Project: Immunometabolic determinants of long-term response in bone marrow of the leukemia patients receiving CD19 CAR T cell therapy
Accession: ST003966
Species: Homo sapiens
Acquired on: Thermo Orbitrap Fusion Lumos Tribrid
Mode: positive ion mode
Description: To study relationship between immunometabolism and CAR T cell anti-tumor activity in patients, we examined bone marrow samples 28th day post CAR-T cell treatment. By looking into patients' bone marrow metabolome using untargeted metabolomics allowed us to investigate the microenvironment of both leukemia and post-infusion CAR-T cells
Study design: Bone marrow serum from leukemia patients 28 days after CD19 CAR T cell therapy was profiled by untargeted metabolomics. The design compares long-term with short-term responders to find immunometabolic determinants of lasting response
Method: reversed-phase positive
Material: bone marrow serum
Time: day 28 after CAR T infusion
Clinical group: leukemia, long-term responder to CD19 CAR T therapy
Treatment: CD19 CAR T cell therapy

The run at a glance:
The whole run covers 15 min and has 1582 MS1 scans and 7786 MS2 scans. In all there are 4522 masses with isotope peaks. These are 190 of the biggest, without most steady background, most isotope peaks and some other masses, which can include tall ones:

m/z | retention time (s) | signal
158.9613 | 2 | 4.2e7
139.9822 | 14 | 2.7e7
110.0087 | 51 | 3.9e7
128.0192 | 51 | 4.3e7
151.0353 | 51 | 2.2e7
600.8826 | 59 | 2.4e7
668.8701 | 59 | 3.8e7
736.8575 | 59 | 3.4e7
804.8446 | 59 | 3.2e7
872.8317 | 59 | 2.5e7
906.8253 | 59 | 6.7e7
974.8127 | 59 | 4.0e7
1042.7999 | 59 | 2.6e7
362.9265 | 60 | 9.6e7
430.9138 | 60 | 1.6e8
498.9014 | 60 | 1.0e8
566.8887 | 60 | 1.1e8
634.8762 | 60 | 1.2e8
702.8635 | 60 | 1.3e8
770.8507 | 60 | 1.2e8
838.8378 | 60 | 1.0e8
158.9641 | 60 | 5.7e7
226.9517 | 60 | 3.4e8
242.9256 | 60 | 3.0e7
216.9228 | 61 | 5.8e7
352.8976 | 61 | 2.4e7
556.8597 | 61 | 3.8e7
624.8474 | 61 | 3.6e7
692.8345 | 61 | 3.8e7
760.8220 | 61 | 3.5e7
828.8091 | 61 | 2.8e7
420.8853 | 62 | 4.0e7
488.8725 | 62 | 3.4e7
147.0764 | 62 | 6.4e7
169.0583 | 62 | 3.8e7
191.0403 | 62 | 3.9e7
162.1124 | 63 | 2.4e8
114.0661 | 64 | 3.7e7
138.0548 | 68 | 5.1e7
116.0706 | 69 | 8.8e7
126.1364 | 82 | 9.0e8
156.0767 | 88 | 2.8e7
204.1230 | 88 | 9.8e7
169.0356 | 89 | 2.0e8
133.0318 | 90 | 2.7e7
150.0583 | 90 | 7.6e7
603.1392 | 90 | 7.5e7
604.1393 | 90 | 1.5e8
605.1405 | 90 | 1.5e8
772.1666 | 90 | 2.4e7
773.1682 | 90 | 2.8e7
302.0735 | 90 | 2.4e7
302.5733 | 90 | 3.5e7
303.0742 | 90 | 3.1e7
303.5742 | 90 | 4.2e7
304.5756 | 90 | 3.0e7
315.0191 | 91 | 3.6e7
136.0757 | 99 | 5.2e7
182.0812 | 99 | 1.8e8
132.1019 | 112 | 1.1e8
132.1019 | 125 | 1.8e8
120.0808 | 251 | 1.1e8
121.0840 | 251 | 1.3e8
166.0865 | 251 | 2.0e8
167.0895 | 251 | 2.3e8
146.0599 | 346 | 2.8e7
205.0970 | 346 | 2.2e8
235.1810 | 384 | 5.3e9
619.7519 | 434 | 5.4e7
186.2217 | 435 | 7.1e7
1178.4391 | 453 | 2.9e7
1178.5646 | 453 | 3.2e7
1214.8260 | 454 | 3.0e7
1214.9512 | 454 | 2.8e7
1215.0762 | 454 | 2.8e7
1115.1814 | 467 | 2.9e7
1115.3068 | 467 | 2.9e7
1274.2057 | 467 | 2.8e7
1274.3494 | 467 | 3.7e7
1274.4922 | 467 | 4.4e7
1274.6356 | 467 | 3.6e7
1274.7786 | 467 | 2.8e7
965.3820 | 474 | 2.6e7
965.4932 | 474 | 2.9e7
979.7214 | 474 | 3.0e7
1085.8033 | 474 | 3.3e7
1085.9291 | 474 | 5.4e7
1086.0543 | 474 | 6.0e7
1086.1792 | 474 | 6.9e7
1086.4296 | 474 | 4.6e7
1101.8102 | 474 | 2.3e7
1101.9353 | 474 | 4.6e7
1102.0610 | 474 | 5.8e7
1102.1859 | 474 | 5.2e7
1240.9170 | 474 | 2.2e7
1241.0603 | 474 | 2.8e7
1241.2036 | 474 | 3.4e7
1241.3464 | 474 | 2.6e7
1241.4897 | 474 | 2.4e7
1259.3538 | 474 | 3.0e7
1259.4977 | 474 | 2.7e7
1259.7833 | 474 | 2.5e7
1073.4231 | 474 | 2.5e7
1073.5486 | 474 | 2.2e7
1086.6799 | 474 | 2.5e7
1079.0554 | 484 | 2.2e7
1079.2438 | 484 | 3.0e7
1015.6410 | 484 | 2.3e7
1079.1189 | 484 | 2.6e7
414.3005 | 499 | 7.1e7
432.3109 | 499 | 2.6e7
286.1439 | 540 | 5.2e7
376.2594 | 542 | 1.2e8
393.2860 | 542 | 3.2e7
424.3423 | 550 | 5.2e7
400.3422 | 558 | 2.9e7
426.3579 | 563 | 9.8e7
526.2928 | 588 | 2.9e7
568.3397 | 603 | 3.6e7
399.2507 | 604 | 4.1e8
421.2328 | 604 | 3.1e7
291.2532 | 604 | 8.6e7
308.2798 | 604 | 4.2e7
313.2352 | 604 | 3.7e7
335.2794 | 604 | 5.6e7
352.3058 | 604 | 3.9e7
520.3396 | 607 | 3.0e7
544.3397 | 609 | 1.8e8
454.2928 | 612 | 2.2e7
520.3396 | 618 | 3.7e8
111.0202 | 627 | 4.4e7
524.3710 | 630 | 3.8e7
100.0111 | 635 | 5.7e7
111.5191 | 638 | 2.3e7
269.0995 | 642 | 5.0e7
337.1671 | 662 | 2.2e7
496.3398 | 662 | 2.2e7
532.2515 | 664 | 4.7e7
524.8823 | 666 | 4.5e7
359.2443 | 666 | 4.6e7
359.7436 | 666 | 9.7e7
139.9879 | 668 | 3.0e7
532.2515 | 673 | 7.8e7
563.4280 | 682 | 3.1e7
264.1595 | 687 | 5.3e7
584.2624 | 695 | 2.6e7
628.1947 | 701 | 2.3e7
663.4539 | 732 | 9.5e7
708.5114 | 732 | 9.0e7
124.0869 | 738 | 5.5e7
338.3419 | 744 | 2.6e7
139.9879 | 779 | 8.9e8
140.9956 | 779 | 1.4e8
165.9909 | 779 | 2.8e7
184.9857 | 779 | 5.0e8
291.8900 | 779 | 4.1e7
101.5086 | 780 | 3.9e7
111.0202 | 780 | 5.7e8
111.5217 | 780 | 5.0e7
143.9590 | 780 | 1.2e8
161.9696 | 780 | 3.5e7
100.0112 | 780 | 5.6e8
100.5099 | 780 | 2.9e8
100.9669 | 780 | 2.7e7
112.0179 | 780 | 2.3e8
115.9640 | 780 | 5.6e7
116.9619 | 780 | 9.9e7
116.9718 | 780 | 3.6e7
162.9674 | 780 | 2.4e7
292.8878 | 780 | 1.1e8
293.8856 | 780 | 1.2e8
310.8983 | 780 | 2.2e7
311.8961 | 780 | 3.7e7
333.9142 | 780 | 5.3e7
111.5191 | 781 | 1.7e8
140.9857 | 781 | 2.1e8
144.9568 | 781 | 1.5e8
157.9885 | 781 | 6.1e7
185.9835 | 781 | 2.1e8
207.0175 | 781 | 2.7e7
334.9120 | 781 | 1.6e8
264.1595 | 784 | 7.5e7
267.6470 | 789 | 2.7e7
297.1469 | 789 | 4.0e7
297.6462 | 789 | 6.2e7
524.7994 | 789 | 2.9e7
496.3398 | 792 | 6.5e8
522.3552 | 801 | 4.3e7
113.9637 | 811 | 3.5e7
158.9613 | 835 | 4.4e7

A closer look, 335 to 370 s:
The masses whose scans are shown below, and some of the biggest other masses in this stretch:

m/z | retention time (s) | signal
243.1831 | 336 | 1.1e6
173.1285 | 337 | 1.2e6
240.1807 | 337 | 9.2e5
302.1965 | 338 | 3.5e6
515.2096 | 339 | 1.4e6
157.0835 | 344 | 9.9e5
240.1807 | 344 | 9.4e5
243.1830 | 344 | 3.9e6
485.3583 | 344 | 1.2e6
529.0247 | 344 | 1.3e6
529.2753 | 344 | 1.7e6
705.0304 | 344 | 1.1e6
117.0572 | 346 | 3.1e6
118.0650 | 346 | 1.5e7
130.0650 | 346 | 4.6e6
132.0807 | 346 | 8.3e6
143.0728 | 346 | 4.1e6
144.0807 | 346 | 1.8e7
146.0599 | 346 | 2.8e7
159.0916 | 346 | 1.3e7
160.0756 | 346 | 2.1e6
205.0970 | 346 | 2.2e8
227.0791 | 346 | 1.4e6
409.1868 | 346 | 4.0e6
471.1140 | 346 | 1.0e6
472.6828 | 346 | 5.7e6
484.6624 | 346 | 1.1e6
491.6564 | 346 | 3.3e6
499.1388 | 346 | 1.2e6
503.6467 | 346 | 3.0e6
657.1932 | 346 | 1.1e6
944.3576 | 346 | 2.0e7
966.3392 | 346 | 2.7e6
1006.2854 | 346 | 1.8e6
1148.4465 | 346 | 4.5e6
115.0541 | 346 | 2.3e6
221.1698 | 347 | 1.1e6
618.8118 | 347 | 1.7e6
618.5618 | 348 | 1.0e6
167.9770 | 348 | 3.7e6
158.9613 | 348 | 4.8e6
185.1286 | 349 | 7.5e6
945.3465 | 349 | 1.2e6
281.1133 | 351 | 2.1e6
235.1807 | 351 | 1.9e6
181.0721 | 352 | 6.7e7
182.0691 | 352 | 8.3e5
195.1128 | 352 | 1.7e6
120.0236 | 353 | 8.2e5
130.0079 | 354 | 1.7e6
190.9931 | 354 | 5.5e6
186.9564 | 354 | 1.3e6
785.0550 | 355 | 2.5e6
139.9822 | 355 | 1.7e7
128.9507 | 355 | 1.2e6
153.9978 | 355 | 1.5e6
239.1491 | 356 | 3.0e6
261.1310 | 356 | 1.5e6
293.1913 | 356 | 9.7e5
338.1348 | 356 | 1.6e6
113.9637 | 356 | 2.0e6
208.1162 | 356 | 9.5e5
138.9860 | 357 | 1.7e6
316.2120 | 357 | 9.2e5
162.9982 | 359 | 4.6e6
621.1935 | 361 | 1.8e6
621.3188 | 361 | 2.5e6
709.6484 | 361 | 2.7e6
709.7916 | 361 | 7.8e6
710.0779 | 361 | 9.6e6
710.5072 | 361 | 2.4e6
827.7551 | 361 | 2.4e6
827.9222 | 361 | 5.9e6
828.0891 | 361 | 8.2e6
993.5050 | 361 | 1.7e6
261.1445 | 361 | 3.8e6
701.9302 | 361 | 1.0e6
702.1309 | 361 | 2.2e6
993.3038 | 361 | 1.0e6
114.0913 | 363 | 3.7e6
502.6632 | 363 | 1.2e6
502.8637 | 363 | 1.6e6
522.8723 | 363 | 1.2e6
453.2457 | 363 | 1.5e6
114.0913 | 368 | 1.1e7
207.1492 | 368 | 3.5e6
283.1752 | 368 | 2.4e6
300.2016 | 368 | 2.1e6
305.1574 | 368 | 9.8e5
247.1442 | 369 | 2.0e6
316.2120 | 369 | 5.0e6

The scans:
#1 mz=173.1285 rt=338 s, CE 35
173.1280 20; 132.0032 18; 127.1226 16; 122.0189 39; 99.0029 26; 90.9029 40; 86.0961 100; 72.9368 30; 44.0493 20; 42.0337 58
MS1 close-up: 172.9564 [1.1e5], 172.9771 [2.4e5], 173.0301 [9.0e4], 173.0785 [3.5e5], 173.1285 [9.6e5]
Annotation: C8H17N2O2+; most likely C8H16N2O2 as [M+H]+. No structure assigned. Likely class: Carboxylic acids and derivatives.
Assigned peaks:
42.0337 C2H4N+
44.0493 C2H6N+
86.0961 C5H12N+ (C3H5NO2 lost)
127.1226 C7H15N2+ (CH2O2 lost)
173.1280 C8H17N2O2+ (precursor)

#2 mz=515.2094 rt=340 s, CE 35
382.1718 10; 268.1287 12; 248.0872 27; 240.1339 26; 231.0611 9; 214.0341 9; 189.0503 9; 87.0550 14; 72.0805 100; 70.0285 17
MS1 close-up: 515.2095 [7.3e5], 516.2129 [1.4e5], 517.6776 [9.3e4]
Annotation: C20H31N6O10+; most likely C20H30N6O10 as [M+H]+. No structure assigned. Likely class: Polypeptides.
Assigned peaks:
70.0285 C3H4NO+
72.0805 C4H10N+
87.0550 C3H7N2O+
189.0503 C6H9N2O5+
214.0341 C8H8NO6+
240.1339 C11H18N3O3+
248.0872 C8H14N3O6+
268.1287 C12H18N3O4+
382.1718 C16H24N5O6+
Structure candidates for C20H30N6O10 [M+H]+, most likely first:
CC(C)C(NC(=O)CNC(=O)C1CCC(=O)N1)C(=O)NC(CC(N)=O)C(=O)NC(CC(=O)O)C(=O)O (in silico): 17%
not listed: 83%

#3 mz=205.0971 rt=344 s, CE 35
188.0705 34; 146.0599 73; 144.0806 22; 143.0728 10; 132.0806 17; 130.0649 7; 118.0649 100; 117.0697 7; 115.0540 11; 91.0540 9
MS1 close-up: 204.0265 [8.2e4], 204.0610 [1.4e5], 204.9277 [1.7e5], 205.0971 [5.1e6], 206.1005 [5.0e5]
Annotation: Ion formula C11H13N2O2+; adduct and structure open. Likely class: Indoles and derivatives.
Assigned peaks:
91.0540 C7H7+
115.0540 C9H7+ (C2H6N2O2 lost)
117.0697 C9H9+ (C2H4N2O2 lost)
118.0649 C8H8N+ (C3H5NO2 lost)
130.0649 C9H8N+ (C2H5NO2 lost)
132.0806 C9H10N+ (C2H3NO2 lost)
143.0728 C10H9N+•
144.0806 C10H10N+ (CH3NO2 lost)
146.0599 C9H8NO+ (C2H5NO lost)
188.0705 C11H10NO2+ (NH3 lost)

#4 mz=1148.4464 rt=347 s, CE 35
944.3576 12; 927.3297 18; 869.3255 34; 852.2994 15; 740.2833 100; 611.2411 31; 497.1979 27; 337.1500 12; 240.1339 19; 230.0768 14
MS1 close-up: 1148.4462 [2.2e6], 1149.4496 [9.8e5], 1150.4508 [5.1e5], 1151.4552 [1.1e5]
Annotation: No formula scored well. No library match.

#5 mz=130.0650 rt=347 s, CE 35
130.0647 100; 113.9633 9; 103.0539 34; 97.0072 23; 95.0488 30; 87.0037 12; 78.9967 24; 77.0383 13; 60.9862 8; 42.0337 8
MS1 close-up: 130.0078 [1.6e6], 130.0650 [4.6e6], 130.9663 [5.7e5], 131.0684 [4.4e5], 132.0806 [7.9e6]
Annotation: Ion formula C9H8N+; adduct and structure open. Possibly formed in the source.

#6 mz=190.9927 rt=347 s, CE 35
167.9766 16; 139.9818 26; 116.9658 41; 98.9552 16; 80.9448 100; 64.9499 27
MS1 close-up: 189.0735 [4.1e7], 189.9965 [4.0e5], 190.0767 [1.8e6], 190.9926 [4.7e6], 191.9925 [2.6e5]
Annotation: Reads as inorganic or metal-containing ion.

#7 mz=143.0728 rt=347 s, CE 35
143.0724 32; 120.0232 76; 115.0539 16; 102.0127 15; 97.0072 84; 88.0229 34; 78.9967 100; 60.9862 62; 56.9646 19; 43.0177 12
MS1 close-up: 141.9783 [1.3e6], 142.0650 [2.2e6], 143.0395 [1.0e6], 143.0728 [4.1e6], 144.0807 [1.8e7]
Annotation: Comes out with scan 3, whose fragments include this mass, so it may be a piece broken off in the ion source. Going by this scan only: By mass alone: 115.0539 C9H7+. No formula scored well. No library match.

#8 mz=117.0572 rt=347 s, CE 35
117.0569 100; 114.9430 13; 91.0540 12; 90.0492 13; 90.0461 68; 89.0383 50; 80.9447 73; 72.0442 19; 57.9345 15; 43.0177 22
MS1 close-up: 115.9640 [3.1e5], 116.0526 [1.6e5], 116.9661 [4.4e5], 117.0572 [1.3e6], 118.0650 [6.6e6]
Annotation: Losses from the precursor: HCN to 90.0461. By mass alone: 89.0383 C7H5+. No formula scored well. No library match.

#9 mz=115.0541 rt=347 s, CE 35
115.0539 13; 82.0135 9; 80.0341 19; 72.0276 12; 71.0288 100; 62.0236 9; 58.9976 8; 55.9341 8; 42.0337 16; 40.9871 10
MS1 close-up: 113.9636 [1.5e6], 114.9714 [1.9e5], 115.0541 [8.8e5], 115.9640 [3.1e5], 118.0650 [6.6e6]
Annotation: Comes out with scan 3, which has this ion among its fragments, so it may be a piece broken off in the ion source. Going by this scan only: Best ion formula, uncertain: C9H7+. This ion alone may not settle the call. Much of the strong signal is not assigned to this ion.

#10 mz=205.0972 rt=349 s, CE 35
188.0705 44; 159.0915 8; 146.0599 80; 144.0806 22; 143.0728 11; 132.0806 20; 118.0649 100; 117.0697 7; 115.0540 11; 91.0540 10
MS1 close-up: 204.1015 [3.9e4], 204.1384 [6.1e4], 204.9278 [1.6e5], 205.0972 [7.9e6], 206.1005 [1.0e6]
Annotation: Tryptophan, C11H12N2O2, [M+H]+, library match (level 2). SMILES NC(Cc1c[nH]c2ccccc12)C(=O)O. (Organoheterocyclic compounds / Indoles and derivatives).
Assigned peaks:
91.0540 C7H7+
115.0540 C9H7+ (C2H6N2O2 lost)
117.0697 C9H9+ (C2H4N2O2 lost)
118.0649 C8H8N+ from *c1c[nH]c2ccccc12
132.0806 C9H10N+ from *Cc1c[nH]c2ccccc12
143.0728 C10H9N+•
144.0806 C10H10N+ (CH3NO2 lost)
146.0599 C9H8NO+ (C2H5NO lost)
159.0915 C10H11N2+ tryptophan immonium
188.0705 C11H10NO2+ (NH3 lost)

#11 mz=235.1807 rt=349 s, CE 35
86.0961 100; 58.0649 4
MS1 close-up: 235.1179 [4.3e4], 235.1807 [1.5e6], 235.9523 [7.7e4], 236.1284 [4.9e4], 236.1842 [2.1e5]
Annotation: C14H23N2O+; most likely C14H22N2O as [M+H]+. No structure assigned.
Assigned peaks:
86.0961 C5H12N+

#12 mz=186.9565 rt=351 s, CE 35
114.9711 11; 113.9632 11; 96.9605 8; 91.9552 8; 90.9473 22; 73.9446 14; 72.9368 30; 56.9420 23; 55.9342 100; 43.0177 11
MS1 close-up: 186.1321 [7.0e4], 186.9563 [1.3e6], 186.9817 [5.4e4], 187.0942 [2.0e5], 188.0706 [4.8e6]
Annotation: Reads as inorganic or metal-containing ion.

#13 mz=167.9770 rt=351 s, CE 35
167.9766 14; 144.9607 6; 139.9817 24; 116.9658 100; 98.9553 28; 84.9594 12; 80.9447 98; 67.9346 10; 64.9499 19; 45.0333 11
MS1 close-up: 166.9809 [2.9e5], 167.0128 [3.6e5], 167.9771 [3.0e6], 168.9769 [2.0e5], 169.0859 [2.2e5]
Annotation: Reads as inorganic or metal-containing ion.

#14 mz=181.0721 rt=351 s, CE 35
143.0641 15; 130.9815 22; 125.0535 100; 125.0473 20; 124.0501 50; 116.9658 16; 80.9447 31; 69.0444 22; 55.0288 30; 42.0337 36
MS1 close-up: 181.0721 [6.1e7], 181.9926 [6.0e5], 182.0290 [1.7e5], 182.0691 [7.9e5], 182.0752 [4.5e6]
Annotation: Ion formula C7H9N4O2+; adduct and structure open. This scan alone may not settle the call. Much of the strong signal is not assigned to this ion.

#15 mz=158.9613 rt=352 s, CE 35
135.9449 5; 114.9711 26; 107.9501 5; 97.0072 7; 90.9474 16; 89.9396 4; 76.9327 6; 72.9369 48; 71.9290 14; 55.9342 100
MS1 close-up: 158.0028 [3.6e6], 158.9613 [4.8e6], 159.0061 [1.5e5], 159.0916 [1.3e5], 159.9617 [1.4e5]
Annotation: Reads as salt cluster ion.

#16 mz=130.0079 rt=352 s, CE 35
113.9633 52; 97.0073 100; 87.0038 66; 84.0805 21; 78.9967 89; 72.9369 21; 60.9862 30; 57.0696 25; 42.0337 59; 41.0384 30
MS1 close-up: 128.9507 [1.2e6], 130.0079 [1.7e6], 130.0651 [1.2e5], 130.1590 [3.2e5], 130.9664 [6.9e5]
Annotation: By mass alone: 42.0337 C2H4N+. No formula scored well. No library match.

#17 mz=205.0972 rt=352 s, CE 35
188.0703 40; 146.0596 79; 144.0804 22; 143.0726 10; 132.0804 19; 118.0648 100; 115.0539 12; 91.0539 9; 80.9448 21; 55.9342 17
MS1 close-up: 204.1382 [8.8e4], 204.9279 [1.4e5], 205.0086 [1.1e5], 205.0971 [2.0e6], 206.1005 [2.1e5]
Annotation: Level 3: C11H12N2O2 | [M+H]+ | Tryptophan or isomer | NC(Cc1c[nH]c2ccccc12)C(=O)O. Compound class: Indoles and derivatives.
Assigned peaks:
91.0539 C7H7+
115.0539 C9H7+ (C2H6N2O2 lost)
118.0648 C8H8N+ (C3H5NO2 lost)
132.0804 C9H10N+ (C2H3NO2 lost)
144.0804 C10H10N+ (CH3NO2 lost)
146.0596 C9H8NO+ (C2H5NO lost)
188.0703 C11H10NO2+ (NH3 lost)

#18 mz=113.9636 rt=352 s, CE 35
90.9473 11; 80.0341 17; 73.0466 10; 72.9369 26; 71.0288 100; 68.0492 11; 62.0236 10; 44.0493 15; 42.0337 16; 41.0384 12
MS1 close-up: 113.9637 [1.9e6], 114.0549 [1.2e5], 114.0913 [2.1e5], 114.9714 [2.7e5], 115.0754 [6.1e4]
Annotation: No formula scored well. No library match.

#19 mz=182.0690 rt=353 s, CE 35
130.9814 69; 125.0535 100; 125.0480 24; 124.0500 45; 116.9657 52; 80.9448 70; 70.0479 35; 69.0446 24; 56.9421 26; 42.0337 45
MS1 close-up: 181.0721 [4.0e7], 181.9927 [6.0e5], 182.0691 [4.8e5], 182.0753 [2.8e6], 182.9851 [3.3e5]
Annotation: Best ion formula, uncertain: C6H13KN3O+. This ion alone may not settle the call. Much of the strong signal is not assigned to this ion. The spectrum may be mixed.

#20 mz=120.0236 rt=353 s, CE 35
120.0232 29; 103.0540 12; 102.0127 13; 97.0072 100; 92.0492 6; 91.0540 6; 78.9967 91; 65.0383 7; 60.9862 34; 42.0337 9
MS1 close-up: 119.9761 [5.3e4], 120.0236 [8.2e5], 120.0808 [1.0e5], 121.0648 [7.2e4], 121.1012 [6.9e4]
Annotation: Losses from the precursor: H2O to 102.0127. By mass alone: 42.0337 C2H4N+. No formula scored well. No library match.

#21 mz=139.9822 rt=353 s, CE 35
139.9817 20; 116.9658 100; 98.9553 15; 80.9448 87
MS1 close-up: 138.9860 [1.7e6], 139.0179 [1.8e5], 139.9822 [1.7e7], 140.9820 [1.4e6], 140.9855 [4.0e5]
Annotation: Reads as inorganic or metal-containing ion.

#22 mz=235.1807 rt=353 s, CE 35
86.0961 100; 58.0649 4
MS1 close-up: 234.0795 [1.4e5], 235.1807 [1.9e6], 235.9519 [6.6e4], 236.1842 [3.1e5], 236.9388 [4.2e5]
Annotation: C14H23N2O+; most likely C14H22N2O as [M+H]+. No structure assigned.
Assigned peaks:
86.0961 C5H12N+

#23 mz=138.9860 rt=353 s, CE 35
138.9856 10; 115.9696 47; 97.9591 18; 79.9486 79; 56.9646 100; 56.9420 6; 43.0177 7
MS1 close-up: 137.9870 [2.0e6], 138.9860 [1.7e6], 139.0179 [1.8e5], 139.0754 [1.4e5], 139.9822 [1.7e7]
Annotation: Reads as inorganic or metal-containing ion.

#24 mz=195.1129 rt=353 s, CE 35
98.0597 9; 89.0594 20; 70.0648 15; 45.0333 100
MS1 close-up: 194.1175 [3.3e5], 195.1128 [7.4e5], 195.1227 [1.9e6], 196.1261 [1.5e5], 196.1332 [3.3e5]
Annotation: C10H15N2O2+; most likely C10H14N2O2 as [M+H]+. No structure assigned. The spectrum may be mixed.
Assigned peaks:
45.0333 C2H5O+
70.0648 C4H8N+
98.0597 C5H8NO+ (C5H7NO lost)
Structure candidates for C10H14N2O2 [M+H]+, most likely first:
O=C1C2CCCN2C(=O)C2CCCN12: 46%
C=CCC1NC(=O)C2CCCN2C1=O: 5%
not listed: 49%

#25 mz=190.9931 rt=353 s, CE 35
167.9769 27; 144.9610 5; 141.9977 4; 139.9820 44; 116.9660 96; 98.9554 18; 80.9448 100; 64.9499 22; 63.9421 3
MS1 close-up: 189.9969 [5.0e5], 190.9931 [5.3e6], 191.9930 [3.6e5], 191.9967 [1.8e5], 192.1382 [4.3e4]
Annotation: Reads as inorganic or metal-containing ion.

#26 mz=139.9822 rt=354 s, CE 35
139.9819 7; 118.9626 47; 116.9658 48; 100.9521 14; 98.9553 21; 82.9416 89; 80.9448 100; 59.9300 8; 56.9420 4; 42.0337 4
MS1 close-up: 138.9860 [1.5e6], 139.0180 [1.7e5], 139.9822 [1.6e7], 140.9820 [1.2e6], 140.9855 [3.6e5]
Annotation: Reads as inorganic or metal-containing ion.

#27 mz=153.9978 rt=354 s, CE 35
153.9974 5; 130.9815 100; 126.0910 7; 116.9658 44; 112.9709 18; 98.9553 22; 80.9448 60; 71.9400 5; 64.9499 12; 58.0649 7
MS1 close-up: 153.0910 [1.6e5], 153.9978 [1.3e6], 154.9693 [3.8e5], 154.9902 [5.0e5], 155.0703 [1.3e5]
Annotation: Reads as inorganic or metal-containing ion.

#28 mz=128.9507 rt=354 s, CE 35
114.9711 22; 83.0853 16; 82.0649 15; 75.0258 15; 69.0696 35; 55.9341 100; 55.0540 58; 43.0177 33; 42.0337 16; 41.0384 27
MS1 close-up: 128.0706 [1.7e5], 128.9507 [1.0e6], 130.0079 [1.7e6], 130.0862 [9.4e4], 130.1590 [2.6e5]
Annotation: Best ion formula, uncertain: C2H3Cl2O2+. This spectrum alone may not be enough to confirm it. Much of the strong signal is not assigned to this ion.

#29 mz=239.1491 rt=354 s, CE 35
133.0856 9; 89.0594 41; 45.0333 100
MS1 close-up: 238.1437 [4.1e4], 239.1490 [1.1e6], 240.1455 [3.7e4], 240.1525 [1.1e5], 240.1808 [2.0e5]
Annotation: [M+H]+ of C10H22O6; probably pentaethylene glycol, OCCOCCOCCOCCOCCO or a near isomer. Likely class: Organooxygen compounds.
Assigned peaks:
45.0333 C2H5O+
89.0594 C4H9O2+
133.0856 C6H13O3+
Structure candidates for C10H22O6 [M+H]+, most likely first:
pentaethylene glycol, OCCOCCOCCOCCOCCO: 33%
not listed: 67%

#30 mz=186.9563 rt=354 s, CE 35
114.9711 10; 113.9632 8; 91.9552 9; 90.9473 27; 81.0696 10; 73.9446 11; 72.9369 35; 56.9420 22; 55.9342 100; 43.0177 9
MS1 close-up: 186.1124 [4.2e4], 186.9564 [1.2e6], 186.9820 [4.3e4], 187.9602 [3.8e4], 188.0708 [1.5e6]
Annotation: Reads as inorganic or metal-containing ion.

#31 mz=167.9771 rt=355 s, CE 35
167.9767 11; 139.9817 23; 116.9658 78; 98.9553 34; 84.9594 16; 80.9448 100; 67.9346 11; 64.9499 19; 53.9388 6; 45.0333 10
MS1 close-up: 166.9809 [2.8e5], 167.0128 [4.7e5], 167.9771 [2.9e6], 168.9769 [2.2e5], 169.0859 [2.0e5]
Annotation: Reads as inorganic or metal-containing ion.

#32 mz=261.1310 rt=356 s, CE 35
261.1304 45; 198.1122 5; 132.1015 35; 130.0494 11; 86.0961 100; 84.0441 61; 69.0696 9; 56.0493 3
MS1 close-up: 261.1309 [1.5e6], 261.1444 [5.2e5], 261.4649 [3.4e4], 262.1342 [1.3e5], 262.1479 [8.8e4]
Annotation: Elutes with scan 29, and the two masses fit one molecule, C10H22O6, as [M+H]+ there and [M+Na]+ here. From this scan alone: By mass alone: 132.1015 C6H14NO2+, 86.0961 C5H12N+, 84.0441 C4H6NO+, 69.0696 C5H9+. Commonly read as 86.0961 (leucine or isoleucine immonium), 84.0441 (glutamate or glutamine fragment), though other structures fit. No formula scored well. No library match.

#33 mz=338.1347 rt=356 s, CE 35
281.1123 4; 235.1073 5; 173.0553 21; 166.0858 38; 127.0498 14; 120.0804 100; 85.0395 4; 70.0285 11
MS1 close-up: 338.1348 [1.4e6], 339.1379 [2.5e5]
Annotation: Tentatively Gly-Asp-Phe, NCC(=O)NC(CC(=O)O)C(=O)NC(Cc1ccccc1)C(=O)O or a related isomer (C15H19N3O6, [M+H]+).
Assigned peaks:
70.0285 C3H4NO+
120.0804 C8H10N+
127.0498 C5H7N2O2+
166.0858 C9H12NO2+
173.0553 C6H9N2O4+
235.1073 C12H15N2O3+
281.1123 C13H17N2O5+ (C2H3NO lost)
Structure candidates for C15H19N3O6 [M+H]+, most likely first:
Gly-Asp-Phe, NCC(=O)NC(CC(=O)O)C(=O)NC(Cc1ccccc1)C(=O)O: 44%
not listed: 56%

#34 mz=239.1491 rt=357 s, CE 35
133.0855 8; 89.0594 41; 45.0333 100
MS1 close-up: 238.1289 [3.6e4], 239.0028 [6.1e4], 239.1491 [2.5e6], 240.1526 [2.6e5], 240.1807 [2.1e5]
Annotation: [M+H]+ of C10H22O6; probably pentaethylene glycol, OCCOCCOCCOCCOCCO or a near isomer. Likely class: Organooxygen compounds.
Assigned peaks:
45.0333 C2H5O+
89.0594 C4H9O2+
133.0855 C6H13O3+
Structure candidates for C10H22O6 [M+H]+, most likely first:
pentaethylene glycol, OCCOCCOCCOCCOCCO: 33%
not listed: 67%

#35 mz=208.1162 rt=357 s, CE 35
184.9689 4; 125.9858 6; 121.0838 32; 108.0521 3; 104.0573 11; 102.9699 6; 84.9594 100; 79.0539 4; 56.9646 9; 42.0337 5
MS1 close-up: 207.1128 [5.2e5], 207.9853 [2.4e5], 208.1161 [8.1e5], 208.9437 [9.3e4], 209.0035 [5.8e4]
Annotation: Ion formula C11H15N2O2+; adduct and structure open. What was isolated is the M+1 isotope of that ion.

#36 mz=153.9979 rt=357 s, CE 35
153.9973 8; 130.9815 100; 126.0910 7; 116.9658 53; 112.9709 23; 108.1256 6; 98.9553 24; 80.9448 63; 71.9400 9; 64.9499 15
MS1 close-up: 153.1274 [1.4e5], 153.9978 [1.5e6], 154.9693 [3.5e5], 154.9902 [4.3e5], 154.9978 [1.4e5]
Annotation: Reads as inorganic or metal-containing ion.

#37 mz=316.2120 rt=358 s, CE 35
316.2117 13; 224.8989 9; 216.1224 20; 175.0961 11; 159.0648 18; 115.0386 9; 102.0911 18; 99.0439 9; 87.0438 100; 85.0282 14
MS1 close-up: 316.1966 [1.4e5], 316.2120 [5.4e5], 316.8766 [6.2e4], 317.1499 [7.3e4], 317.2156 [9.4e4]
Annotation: Ion formula C16H30NO5+; adduct and structure open.
Assigned peaks:
85.0282 C4H5O2+
87.0438 C4H7O2+
99.0439 C5H7O2+
102.0911 C5H12NO+
115.0386 C5H7O3+
159.0648 C7H11O4+
175.0961 C8H15O4+
216.1224 C10H18NO4+
316.2117 C16H30NO5+ (precursor)

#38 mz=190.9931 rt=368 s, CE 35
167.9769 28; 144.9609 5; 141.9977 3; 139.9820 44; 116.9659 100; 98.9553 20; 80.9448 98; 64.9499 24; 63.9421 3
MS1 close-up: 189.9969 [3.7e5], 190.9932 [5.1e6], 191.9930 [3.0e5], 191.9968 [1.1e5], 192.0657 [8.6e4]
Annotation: Reads as inorganic or metal-containing ion.

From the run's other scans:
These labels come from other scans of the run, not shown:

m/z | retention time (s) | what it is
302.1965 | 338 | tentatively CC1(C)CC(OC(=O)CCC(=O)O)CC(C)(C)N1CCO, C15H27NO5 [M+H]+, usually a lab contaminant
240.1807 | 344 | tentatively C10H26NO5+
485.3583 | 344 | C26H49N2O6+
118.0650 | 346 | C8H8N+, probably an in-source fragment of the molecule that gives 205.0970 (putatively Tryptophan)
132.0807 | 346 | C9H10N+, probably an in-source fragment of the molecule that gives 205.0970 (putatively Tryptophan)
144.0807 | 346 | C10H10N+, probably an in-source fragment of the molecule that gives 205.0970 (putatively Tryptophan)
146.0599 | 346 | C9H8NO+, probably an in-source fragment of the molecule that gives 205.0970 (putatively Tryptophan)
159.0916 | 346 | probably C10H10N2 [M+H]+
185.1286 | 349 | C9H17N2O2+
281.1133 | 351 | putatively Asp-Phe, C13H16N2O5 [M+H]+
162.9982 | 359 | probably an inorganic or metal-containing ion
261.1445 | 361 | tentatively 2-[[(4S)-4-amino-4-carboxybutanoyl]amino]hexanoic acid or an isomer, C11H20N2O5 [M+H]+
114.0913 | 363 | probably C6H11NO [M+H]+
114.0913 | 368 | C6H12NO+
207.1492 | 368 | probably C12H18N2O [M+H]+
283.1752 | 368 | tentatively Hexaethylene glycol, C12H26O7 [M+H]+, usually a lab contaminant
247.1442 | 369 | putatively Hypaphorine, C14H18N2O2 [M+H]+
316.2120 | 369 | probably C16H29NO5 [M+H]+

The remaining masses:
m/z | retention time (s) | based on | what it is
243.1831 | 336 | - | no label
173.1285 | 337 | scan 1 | probably C8H16N2O2 [M+H]+
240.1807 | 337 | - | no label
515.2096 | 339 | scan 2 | probably C20H30N6O10 [M+H]+
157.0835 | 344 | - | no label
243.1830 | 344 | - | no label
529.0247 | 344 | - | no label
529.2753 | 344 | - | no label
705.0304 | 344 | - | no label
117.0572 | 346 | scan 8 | no label
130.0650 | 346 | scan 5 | probably C9H8N+
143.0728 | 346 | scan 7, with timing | probably an in-source fragment of the molecule that gives 205.0970 (putatively Tryptophan)
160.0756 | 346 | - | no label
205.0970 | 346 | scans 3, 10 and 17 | putatively Tryptophan, C11H12N2O2 [M+H]+
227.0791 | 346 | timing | probably [M+Na]+ of the molecule that gives 205.0970 (putatively Tryptophan)
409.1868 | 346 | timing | probably [2M+H]+ of the molecule that gives 205.0970 (putatively Tryptophan)
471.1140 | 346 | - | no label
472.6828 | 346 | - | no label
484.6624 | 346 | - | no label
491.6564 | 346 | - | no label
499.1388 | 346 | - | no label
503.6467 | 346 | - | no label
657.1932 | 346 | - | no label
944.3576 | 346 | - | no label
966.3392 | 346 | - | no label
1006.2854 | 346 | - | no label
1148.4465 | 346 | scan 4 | no label
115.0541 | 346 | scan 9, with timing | C9H7+, probably an in-source fragment of the molecule that gives 205.0970 (putatively Tryptophan)
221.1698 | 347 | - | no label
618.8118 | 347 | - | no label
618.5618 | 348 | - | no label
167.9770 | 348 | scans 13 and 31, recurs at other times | probably an inorganic or metal-containing ion (perhaps background, or a peak's tail)
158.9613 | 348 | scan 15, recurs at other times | probably a salt cluster ion (perhaps background, or a peak's tail)
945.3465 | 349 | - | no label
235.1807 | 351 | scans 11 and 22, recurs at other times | probably C14H22N2O [M+H]+ (perhaps background, or a peak's tail)
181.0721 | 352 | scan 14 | probably C7H9N4O2+ (the spectrum may be mixed)
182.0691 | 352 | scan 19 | tentatively C6H13KN3O+ (the spectrum may be mixed)
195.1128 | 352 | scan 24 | probably C10H14N2O2 [M+H]+ (the spectrum may be mixed)
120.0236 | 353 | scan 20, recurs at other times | no label (perhaps background, or a peak's tail)
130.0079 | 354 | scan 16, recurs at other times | no label (perhaps background, or a peak's tail)
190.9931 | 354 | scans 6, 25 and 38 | probably an inorganic or metal-containing ion
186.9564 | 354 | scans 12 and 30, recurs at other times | probably an inorganic or metal-containing ion (perhaps background, or a peak's tail)
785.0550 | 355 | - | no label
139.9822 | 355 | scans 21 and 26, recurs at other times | probably an inorganic or metal-containing ion (perhaps background, or a peak's tail)
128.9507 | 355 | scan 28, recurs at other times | tentatively C2H3Cl2O2+ (the spectrum may be mixed) (perhaps background, or a peak's tail)
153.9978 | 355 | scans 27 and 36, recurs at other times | probably an inorganic or metal-containing ion (perhaps background, or a peak's tail)
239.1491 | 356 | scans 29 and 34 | likely pentaethylene glycol or an isomer, C10H22O6 [M+H]+, usually a lab contaminant
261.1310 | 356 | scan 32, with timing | probably [M+Na]+ of the molecule that gives 239.1491 (likely pentaethylene glycol or an isomer), usually a lab contaminant
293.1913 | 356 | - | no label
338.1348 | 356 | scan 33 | tentatively Gly-Asp-Phe or an isomer, C15H19N3O6 [M+H]+
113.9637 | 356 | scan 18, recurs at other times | no label (perhaps background, or a peak's tail)
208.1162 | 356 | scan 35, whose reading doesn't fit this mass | no label
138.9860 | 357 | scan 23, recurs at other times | probably an inorganic or metal-containing ion (perhaps background, or a peak's tail)
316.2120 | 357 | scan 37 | C16H30NO5+
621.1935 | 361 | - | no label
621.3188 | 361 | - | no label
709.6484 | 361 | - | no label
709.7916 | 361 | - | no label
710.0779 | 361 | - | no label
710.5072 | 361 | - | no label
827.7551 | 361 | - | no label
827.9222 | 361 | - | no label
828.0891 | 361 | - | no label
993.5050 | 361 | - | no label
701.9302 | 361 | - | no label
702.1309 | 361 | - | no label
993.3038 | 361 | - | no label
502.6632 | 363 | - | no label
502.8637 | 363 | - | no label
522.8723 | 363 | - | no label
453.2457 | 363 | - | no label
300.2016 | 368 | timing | probably [M+NH4]+ of the molecule that gives 283.1752 (tentatively Hexaethylene glycol), usually a lab contaminant
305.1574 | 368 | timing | probably [M+Na]+ of the molecule that gives 283.1752 (tentatively Hexaethylene glycol), usually a lab contaminant

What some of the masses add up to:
- At 346 s, 9 masses probably come from one molecule, putatively Tryptophan (C11H12N2O2): 205.0970 [M+H]+, 227.0791 [M+Na]+, 409.1868 [2M+H]+, 115.0541 fragment, 118.0650 fragment, 132.0807 fragment, 143.0728 fragment, 144.0807 fragment and 146.0599 fragment.
- At 356 s, 2 masses probably come from one molecule, likely pentaethylene glycol or an isomer (C10H22O6), usually a lab contaminant: 239.1491 [M+H]+ and 261.1310 [M+Na]+.
- At 368 s, 3 masses probably come from one molecule, tentatively Hexaethylene glycol (C12H26O7), usually a lab contaminant: 283.1752 [M+H]+, 305.1574 [M+Na]+ and 300.2016 [M+NH4]+.